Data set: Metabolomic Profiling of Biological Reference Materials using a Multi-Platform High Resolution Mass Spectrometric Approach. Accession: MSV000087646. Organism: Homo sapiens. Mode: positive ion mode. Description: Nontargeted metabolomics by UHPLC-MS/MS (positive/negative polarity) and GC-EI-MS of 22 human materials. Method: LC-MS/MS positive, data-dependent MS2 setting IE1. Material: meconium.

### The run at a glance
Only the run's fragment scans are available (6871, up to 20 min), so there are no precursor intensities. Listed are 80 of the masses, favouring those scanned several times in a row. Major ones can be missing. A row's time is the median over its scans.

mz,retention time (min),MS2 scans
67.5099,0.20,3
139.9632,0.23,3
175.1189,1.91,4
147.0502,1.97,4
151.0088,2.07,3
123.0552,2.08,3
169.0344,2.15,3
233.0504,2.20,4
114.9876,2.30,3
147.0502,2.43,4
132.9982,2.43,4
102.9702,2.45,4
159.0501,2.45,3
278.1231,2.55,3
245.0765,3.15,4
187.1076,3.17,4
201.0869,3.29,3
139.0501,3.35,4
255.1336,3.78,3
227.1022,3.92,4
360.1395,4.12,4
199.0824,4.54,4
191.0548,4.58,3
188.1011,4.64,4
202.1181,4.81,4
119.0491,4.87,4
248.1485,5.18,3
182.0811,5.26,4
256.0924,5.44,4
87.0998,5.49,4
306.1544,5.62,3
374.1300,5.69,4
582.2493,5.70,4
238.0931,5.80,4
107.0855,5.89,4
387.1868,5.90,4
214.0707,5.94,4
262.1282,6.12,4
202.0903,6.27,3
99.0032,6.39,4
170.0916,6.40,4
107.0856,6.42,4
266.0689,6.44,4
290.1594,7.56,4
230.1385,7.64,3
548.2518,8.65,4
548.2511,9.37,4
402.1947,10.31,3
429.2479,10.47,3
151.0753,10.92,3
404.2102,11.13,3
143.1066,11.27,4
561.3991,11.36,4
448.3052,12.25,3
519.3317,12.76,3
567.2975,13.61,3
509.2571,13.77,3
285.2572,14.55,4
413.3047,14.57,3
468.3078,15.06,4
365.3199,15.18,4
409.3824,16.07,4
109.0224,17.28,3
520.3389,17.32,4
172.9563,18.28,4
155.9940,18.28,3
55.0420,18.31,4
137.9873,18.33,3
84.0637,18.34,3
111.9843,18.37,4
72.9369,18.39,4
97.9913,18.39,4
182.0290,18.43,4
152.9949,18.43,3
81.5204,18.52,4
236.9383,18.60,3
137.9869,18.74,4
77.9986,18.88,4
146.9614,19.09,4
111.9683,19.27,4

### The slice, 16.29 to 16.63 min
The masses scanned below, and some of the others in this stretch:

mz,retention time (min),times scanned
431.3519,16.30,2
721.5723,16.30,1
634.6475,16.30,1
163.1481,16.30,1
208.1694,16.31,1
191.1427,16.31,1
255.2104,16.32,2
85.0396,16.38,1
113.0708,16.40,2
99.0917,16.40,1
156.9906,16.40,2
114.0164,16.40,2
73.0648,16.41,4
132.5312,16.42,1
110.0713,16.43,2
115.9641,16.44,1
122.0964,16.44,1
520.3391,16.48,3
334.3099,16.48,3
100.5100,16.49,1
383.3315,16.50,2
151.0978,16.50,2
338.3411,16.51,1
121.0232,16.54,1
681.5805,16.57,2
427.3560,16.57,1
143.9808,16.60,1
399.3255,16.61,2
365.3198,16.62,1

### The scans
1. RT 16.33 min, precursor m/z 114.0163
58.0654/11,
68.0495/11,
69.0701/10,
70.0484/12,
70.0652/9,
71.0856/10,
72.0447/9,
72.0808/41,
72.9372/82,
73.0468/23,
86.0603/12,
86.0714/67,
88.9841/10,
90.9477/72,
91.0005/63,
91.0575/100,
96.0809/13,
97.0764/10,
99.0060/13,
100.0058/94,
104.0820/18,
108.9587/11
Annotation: Unassigned.

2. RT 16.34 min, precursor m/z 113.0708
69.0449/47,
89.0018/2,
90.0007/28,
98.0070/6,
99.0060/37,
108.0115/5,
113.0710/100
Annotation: Ion C5H9N2O+, likely [M+H]+ of C5H8N2O; structure open.

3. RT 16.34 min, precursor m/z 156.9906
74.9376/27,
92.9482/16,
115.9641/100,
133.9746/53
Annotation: Reads as inorganic or metal-containing ion.

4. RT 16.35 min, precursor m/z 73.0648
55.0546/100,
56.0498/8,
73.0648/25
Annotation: Losses from the precursor: H2O to 55.0546. Ion C4H9O+, likely [M+H]+ of C4H8O; structure open.
Candidates for C4H8O [M+H]+, with the chance of each: 37% 2-methylpropanal, CC(C)C=O; 14% Butanone, CCC(C)=O; 8% Butanal, CCCC=O; 41% not listed

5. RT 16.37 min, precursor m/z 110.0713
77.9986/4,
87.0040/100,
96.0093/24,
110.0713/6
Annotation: Ion formula probably C5H8N3+. This scan alone may not settle the call. Some main peaks are unassigned, so the spectrum may be mixed.

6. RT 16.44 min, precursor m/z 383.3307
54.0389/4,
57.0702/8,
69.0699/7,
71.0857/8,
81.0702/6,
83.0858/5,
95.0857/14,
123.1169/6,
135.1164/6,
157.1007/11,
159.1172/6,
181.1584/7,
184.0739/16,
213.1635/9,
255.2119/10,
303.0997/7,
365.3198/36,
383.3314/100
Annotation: Losses from the precursor: H2O to 365.3198. Fragments with one fitting formula: 157.1007 C12H13+, 95.0857 C7H11+, 71.0857 C5H11+, 69.0699 C5H9+, 57.0702 C4H9+.

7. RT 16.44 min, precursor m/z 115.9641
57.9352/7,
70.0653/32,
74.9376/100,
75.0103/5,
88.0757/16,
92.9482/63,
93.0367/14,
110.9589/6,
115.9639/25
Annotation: Reads as inorganic or metal-containing ion. This scan alone may not settle the call.

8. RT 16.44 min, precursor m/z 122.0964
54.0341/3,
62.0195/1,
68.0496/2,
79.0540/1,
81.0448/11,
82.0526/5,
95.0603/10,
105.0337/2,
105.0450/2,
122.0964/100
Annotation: Losses from the precursor: C5H8 to 54.0341. Ion C8H12N+, likely [M+H]+ of C8H11N; structure open.

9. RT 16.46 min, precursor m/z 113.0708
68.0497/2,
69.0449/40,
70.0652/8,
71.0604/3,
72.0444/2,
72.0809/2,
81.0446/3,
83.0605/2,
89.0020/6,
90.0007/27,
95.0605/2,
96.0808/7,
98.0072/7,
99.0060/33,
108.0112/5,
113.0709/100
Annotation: Losses from the precursor: HNCO to 70.0652. Ion C5H9N2O+, likely [M+H]+ of C5H8N2O; structure open.

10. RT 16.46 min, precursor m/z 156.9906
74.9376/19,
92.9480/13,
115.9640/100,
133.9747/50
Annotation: Reads as inorganic or metal-containing ion.

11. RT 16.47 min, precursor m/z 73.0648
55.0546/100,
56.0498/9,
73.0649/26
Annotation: Losses from the precursor: H2O to 55.0546. Ion C4H9O+, likely [M+H]+ of C4H8O; structure open.
Candidates for C4H8O [M+H]+, with the chance of each: 16% Butanone, CCC(C)=O; 13% 2-methylpropanal, CC(C)C=O; 7% Tetrahydrofuran, C1CCOC1; 6% 3-Buten-1-ol, C=CCCO; 3% Cyclobutanol, OC1CCC1; 55% not listed

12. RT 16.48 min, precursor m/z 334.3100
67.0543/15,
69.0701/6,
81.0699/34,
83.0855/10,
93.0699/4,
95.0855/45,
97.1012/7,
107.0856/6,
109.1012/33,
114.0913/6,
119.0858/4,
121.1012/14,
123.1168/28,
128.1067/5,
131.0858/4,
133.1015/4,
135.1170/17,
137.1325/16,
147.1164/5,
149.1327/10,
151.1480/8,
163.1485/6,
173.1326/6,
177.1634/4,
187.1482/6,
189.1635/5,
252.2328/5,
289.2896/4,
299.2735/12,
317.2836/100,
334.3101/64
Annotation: Ion formula C22H40NO+; adduct and structure open.

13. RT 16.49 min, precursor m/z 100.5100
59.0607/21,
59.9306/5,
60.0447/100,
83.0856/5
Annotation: Unassigned.

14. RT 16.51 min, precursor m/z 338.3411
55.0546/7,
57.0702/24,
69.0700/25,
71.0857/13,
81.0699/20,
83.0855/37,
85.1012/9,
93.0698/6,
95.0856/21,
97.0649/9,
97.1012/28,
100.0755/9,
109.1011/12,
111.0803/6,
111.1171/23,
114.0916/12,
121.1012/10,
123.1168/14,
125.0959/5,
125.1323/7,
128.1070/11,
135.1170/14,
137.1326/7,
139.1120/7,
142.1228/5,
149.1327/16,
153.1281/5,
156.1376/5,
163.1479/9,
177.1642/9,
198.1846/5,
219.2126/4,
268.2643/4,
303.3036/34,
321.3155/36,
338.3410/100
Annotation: Lipid FA 22:1 amide (C22H43NO, [M+H]+), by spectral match.

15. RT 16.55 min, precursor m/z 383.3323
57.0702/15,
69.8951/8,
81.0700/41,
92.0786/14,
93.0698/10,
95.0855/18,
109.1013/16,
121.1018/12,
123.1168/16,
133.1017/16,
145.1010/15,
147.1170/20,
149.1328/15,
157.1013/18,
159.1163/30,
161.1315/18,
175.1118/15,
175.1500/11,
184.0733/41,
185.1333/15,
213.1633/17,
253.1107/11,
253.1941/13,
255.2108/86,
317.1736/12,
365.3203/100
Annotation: Fragments with one fitting formula: 159.1163 C12H15+, 157.1013 C12H13+, 147.1170 C11H15+, 95.0855 C7H11+, 81.0700 C6H9+.

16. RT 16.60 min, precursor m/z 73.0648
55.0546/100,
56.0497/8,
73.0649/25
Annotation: Losses from the precursor: H2O to 55.0546. Ion C4H9O+, likely [M+H]+ of C4H8O; structure open.
Candidates for C4H8O [M+H]+, with the chance of each: 16% Butanone, CCC(C)=O; 13% 2-methylpropanal, CC(C)C=O; 7% Tetrahydrofuran, C1CCOC1; 6% 3-Buten-1-ol, C=CCCO; 3% Cyclobutanol, OC1CCC1; 55% not listed

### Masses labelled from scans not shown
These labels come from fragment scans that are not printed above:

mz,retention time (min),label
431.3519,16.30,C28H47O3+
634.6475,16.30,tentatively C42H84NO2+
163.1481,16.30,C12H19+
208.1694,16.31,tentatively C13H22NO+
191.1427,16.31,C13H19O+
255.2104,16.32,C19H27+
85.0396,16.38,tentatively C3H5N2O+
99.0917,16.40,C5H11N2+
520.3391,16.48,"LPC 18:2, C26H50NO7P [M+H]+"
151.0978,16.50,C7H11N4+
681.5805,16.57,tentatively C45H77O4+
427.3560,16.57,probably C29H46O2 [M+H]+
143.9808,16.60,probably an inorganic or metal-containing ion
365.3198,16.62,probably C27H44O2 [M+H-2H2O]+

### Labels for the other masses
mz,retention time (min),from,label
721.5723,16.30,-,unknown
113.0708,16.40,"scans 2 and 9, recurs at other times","probably C5H8N2O [M+H]+ (perhaps background, or a peak's tail)"
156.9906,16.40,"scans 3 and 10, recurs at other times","probably an inorganic or metal-containing ion (perhaps background, or a peak's tail)"
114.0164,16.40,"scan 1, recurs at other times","unknown (perhaps background, or a peak's tail)"
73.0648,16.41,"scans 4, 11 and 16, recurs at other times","probably C4H8O [M+H]+ (perhaps background, or a peak's tail)"
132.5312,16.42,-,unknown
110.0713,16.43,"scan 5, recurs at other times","tentatively C5H8N3+ (the spectrum may be mixed) (perhaps background, or a peak's tail)"
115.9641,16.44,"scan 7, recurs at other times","probably an inorganic or metal-containing ion (perhaps background, or a peak's tail)"
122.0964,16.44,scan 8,probably C8H11N [M+H]+
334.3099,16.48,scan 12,C22H40NO+
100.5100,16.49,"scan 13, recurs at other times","unknown (perhaps background, or a peak's tail)"
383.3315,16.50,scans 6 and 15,unknown
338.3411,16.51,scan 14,"putatively FA 22:1 amide, C22H43NO [M+H]+, usually a lab contaminant"
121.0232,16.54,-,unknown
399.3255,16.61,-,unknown